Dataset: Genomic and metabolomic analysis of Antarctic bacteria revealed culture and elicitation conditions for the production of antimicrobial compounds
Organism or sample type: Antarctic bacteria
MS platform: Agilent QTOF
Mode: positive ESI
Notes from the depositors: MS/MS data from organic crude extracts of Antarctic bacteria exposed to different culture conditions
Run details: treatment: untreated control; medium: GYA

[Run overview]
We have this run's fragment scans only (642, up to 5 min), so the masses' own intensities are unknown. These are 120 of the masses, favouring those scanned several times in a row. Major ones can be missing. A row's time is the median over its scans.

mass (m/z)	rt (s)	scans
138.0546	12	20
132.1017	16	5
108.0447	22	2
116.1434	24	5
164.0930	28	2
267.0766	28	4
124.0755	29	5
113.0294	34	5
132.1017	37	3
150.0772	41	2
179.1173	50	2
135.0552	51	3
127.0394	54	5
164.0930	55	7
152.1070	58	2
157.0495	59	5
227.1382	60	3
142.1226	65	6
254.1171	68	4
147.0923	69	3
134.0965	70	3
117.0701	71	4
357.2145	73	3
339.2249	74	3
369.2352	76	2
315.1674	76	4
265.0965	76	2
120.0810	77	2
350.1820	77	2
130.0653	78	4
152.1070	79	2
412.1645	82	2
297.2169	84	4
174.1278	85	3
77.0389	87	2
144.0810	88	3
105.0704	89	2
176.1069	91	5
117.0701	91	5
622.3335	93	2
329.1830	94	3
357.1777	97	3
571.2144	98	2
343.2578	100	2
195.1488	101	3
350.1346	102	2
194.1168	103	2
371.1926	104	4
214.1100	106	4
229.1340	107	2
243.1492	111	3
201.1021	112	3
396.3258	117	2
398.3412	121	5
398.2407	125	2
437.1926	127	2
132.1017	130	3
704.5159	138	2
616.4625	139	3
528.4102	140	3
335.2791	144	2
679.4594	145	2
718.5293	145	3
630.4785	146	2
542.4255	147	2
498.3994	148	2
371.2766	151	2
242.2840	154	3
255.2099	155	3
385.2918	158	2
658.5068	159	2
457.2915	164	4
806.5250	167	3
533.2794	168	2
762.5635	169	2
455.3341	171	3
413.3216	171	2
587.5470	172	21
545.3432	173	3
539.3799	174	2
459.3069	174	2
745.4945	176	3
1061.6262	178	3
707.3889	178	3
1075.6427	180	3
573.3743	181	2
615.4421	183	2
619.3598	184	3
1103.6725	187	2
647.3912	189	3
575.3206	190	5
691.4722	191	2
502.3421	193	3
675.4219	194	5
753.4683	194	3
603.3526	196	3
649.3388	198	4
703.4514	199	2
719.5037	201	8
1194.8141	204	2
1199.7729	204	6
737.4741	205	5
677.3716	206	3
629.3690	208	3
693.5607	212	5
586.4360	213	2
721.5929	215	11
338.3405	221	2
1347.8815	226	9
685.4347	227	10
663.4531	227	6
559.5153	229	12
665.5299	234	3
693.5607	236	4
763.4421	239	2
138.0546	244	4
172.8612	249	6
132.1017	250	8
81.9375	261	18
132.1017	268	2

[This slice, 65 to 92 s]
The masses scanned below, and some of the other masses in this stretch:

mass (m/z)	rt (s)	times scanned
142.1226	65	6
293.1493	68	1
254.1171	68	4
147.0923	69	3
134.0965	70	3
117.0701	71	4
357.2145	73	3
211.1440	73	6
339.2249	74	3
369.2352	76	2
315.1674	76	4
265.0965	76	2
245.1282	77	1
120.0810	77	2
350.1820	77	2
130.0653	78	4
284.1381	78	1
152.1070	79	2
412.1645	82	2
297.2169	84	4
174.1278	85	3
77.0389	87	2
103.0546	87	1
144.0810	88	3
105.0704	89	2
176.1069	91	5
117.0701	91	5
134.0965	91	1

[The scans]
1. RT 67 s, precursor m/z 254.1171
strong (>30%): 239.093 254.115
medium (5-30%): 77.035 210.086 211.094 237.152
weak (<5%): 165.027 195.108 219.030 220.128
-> Best ion formula, uncertain: C16H16NO2+. A better scan would help confirm this.

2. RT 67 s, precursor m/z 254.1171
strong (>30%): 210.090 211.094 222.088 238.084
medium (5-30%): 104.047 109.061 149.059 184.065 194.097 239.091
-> Best ion formula, uncertain: C16H16NO2+. Some main peaks are unassigned, so the spectrum may be mixed.

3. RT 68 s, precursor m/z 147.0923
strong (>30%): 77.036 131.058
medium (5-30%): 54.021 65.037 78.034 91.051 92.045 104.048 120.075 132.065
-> Ion formula C9H11N2+; adduct and structure open. A better scan would help confirm this. Some main peaks are unassigned, so the spectrum may be mixed.

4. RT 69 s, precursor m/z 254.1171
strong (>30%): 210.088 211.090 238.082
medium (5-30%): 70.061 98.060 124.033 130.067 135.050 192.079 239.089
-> Best ion formula, uncertain: C16H16NO2+. Some main peaks are unassigned, so the spectrum may be mixed.

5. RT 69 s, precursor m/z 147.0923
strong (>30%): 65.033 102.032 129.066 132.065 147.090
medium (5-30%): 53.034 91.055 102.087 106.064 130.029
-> Best ion formula, uncertain: C9H11N2+. A better scan would help confirm this. Some main peaks are unassigned, so the spectrum may be mixed.

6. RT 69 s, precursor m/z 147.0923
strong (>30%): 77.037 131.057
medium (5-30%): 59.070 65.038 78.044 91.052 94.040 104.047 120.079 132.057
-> Ion formula C9H11N2+; adduct and structure open. A better scan would help confirm this. Some main peaks are unassigned, so the spectrum may be mixed.

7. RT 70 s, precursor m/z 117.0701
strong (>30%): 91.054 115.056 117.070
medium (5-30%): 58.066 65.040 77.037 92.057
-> Ion formula C9H9+; adduct and structure open.

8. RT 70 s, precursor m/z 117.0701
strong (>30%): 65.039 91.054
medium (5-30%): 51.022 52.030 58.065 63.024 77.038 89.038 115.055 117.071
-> Ion formula C9H9+; adduct and structure open.
Fragment ions: m/z 51.022 C4H3+ (loss of C5H6); m/z 63.024 C5H3+ (loss of C4H6); m/z 65.039 C5H5+ (loss of C4H4); m/z 77.038 C6H5+ (loss of C3H4); m/z 89.038 C7H5+ (loss of C2H4); m/z 91.054 C7H7+ (loss of C2H2); m/z 117.071 C9H9+ precursor

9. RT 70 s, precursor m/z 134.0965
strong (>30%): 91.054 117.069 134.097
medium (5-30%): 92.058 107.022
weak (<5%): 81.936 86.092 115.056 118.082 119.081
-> Ion formula C9H12N+; adduct and structure open.
Fragment ions: m/z 91.054 C7H7+ (loss of C2H5N); m/z 117.069 C9H9+ (loss of NH3); m/z 134.097 C9H12N+ precursor

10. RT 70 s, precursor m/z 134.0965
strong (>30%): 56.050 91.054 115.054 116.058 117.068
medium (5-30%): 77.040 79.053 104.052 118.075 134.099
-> Ion formula C9H12N+; adduct and structure open.
Chance of each structure for C9H11N [M+H]+: 1-phenylpropan-2-imine, CC(=N)Cc1ccccc1: 0.08; 3-phenylprop-1-en-1-amine, NC=CCc1ccccc1: 0.07; not listed: 0.85
Fragment ions: m/z 56.050 C3H6N+ (loss of C6H6); m/z 79.053 C6H7+ (loss of C3H5N); m/z 91.054 C7H7+ (loss of C2H5N); m/z 117.068 C9H9+ (loss of NH3)

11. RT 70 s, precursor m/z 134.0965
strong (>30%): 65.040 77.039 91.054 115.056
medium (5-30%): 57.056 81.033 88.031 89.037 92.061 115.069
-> Likely formula C9H11N ([M+H]+, ion C9H12N+).
Fragment ions: m/z 65.040 C5H5+ (loss of C4H7N); m/z 77.039 C6H5+ (loss of C3H7N); m/z 89.037 C7H5+ (loss of C2H7N); m/z 91.054 C7H7+ (loss of C2H5N)

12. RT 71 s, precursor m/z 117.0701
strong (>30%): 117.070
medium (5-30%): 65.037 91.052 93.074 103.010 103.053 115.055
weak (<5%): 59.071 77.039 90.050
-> Comes out with scan 11, and the two masses fit one molecule, C9H11N, as [M+H]+ there and [M+H-NH3]+ here. The ion is then C9H9+.
Fragment ions: m/z 65.037 C5H5+ (loss of C4H4); m/z 77.039 C6H5+ (loss of C3H4); m/z 91.052 C7H7+ (loss of C2H2); m/z 103.053 C8H7+ (loss of CH2); m/z 117.070 C9H9+ precursor

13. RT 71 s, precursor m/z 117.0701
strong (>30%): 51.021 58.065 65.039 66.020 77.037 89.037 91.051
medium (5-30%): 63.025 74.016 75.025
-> Elutes with scan 11, and together they fit one molecule, C9H11N, as [M+H]+ there and [M+H-NH3]+ here. So this ion is probably C9H9+.
Fragment ions: m/z 51.021 C4H3+ (loss of C5H6); m/z 65.039 C5H5+ (loss of C4H4); m/z 77.037 C6H5+ (loss of C3H4); m/z 89.037 C7H5+ (loss of C2H4)

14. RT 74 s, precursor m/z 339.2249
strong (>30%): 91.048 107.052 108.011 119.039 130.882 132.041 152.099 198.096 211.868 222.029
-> Ion formula C16H32N2NaO4+; adduct and structure open. Another ion of the same compound would help confirm this. Some main peaks are unassigned, so the spectrum may be mixed.

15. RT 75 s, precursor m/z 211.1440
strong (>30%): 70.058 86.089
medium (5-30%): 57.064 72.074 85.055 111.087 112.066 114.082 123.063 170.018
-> Ion formula C11H19N2O2+; adduct and structure open. A better scan would help confirm this. Some main peaks are unassigned, so the spectrum may be mixed.

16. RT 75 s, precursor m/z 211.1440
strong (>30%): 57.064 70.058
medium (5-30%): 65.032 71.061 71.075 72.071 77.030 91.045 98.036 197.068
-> Best ion formula, uncertain: C11H19N2O2+. A better scan would help confirm this. Some main peaks are unassigned, so the spectrum may be mixed.

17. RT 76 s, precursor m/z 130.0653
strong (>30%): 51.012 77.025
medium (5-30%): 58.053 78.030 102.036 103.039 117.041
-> Best ion formula, uncertain: C9H8N+.
Chance of each structure for C9H7N [M+H]+: Quinoline, c1ccc2ncccc2c1: 0.23; not listed: 0.77

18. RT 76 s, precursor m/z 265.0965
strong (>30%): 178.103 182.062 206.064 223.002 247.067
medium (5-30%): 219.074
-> Ion formula C16H13N2O2+; adduct and structure open. A better scan would help confirm this.

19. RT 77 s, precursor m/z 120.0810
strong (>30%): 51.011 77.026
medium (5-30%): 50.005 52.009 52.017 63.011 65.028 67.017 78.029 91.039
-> Best ion formula, uncertain: C8H10N+.

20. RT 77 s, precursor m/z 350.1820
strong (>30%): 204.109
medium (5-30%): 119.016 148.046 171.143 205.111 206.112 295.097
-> Likely formula C16H23N5O4 ([M+H]+, ion C16H24N5O4+). A better scan would help confirm this.
Fragment ions: m/z 204.109 C6H14N5O3+

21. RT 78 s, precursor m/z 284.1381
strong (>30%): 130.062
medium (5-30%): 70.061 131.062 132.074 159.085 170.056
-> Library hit: cyclo(L-Trp-L-Pro); C16H17N3O2; [M+H]+; O=C1NC(Cc2c[nH]c3ccccc23)C(=O)N2CCCC12.
Fragment ions: m/z 130.062 C4H8N3O2+

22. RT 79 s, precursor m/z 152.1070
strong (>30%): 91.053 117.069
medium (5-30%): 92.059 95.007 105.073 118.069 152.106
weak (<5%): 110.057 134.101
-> Ion formula C9H14NO+; adduct and structure open.
Fragment ions: m/z 91.053 C7H7+ (loss of C2H7NO); m/z 117.069 C9H9+ (loss of H2O + NH3); m/z 152.106 C9H14NO+ precursor

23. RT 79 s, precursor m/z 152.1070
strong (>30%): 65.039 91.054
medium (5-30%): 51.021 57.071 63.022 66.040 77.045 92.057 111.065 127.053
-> Ion formula C9H14NO+; adduct and structure open. Likely class: Benzene and substituted derivatives.
Fragment ions: m/z 57.071 C4H9+ (loss of C5H5NO); m/z 63.022 C5H3+ (loss of C4H11NO); m/z 65.039 C5H5+ (loss of C4H9NO); m/z 91.054 C7H7+ (loss of C2H7NO)

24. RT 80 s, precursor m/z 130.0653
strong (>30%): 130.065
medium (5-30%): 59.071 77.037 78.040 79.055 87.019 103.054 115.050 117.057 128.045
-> Ion formula C9H8N+; adduct and structure open. A better scan would help confirm this.

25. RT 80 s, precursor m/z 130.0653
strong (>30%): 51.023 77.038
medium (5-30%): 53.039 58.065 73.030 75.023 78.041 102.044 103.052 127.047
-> Ion formula C9H8N+; adduct and structure open.
Fragment ions: m/z 51.023 C4H3+ (loss of C5H5N); m/z 53.039 C4H5+ (loss of C5H3N); m/z 77.038 C6H5+ (loss of C3H3N); m/z 103.052 C8H7+ (loss of HCN)

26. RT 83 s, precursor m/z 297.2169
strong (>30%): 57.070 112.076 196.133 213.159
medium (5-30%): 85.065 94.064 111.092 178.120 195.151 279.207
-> Ion formula C16H29N2O3+; adduct and structure open.
Fragment ions: m/z 57.070 C4H9+; m/z 85.065 C5H9O+; m/z 94.064 C6H8N+; m/z 111.092 C6H11N2+; m/z 112.076 C6H10NO+; m/z 196.133 C11H18NO2+; m/z 213.159 C11H21N2O2+ (loss of C5H8O); m/z 279.207 C16H27N2O2+ (loss of H2O)

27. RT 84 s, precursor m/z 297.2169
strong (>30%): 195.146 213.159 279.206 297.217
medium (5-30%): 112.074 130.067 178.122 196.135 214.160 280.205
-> Ion formula C16H29N2O3+; adduct and structure open.
Fragment ions: m/z 112.074 C6H10NO+; m/z 178.122 C11H16NO+; m/z 213.159 C11H21N2O2+ (loss of C5H8O); m/z 279.206 C16H27N2O2+ (loss of H2O); m/z 297.217 C16H29N2O3+ precursor

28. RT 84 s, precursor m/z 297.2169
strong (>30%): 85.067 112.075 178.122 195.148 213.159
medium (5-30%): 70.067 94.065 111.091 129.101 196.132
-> Ion formula C16H29N2O3+; adduct and structure open.
Fragment ions: m/z 94.065 C6H8N+; m/z 111.091 C6H11N2+; m/z 112.075 C6H10NO+; m/z 129.101 C6H13N2O+; m/z 178.122 C11H16NO+; m/z 195.148 C11H19N2O+; m/z 196.132 C11H18NO2+; m/z 213.159 C11H21N2O2+ (loss of C5H8O)

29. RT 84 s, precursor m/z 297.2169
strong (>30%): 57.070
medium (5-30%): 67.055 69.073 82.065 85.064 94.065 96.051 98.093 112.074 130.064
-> Ion formula C16H29N2O3+; adduct and structure open. A better scan would help confirm this.
Fragment ions: m/z 57.070 C4H9+; m/z 67.055 C5H7+; m/z 82.065 C5H8N+; m/z 85.064 C5H9O+; m/z 94.065 C6H8N+; m/z 112.074 C6H10NO+; m/z 130.064 C9H8N+

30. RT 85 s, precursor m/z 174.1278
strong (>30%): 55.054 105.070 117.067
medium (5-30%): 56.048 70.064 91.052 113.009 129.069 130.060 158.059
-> Likely formula C12H15N ([M+H]+, ion C12H16N+).
Fragment ions: m/z 55.054 C4H7+; m/z 56.048 C3H6N+; m/z 70.064 C4H8N+; m/z 105.070 C8H9+ (loss of C4H7N); m/z 129.069 C10H9+ (loss of C2H7N)

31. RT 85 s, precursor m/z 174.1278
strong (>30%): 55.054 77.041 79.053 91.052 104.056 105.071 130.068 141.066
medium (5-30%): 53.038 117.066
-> Ion formula C12H16N+; adduct and structure open. Some main peaks are unassigned, so the spectrum may be mixed.

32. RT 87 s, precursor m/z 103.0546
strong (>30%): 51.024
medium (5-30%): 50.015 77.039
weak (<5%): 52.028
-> Ion formula C8H7+; adduct and structure open.
Fragment ions: m/z 51.024 C4H3+ (loss of C4H4); m/z 77.039 C6H5+ (loss of C2H2)

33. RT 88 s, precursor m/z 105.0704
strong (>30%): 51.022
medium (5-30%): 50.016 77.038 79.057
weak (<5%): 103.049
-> Ion formula C8H9+; adduct and structure open. A better scan would help confirm this.
Fragment ions: m/z 51.022 C4H3+ (loss of C4H6); m/z 77.038 C6H5+ (loss of C2H4)

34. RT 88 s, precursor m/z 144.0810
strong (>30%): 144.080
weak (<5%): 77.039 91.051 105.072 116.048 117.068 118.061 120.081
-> Ion formula C10H10N+; adduct and structure open.
Fragment ions: m/z 77.039 C6H5+ (loss of C4H5N); m/z 116.048 C8H6N+ (loss of C2H4); m/z 117.068 C9H9+ (loss of HCN); m/z 144.080 C10H10N+ precursor

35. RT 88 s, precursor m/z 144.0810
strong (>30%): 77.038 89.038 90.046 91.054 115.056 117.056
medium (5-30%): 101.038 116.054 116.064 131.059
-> Ion formula C10H10N+; adduct and structure open.
Fragment ions: m/z 77.038 C6H5+ (loss of C4H5N); m/z 89.038 C7H5+ (loss of C3H5N); m/z 91.054 C7H7+ (loss of C3H3N); m/z 101.038 C8H5+ (loss of C2H5N)

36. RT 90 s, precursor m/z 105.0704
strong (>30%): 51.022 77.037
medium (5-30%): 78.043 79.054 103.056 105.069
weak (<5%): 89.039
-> Ion formula C8H9+; adduct and structure open.
Fragment ions: m/z 51.022 C4H3+ (loss of C4H6); m/z 77.037 C6H5+ (loss of C2H4); m/z 79.054 C6H7+ (loss of C2H2); m/z 89.039 C7H5+ (loss of CH4); m/z 105.069 C8H9+ precursor

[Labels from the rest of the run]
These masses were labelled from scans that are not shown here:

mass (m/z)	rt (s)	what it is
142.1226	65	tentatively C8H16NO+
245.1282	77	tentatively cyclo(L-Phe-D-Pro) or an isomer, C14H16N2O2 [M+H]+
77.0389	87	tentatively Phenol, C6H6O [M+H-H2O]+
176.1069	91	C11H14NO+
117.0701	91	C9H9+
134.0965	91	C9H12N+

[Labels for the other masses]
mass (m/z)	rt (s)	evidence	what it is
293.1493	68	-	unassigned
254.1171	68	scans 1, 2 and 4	tentatively C16H16NO2+
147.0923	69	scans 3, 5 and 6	probably C9H11N2+ (the spectrum may be mixed)
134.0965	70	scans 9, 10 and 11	probably C9H11N [M+H]+
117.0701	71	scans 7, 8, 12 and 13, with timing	probably [M+H-NH3]+ of the molecule that gives 134.0965 (C9H11N)
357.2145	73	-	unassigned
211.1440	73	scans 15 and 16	probably C11H19N2O2+ (the spectrum may be mixed)
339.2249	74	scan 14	probably C16H32N2NaO4+ (the spectrum may be mixed)
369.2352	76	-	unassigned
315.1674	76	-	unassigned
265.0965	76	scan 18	probably C16H13N2O2+
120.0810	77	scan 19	tentatively C8H10N+
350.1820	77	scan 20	probably C16H23N5O4 [M+H]+
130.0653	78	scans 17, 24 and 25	tentatively C9H8N+
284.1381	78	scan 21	putatively cyclo(L-Trp-L-Pro), C16H17N3O2 [M+H]+
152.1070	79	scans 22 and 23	C9H14NO+
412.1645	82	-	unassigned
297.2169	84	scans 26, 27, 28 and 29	C16H29N2O3+
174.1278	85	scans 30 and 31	probably C12H15N [M+H]+
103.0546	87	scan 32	C8H7+
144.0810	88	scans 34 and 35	C10H10N+
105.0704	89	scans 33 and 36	probably C8H9+

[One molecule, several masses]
- At 70 s, 2 masses probably come from one molecule, C9H11N: 134.0965 [M+H]+ and 117.0701 [M+H-NH3]+.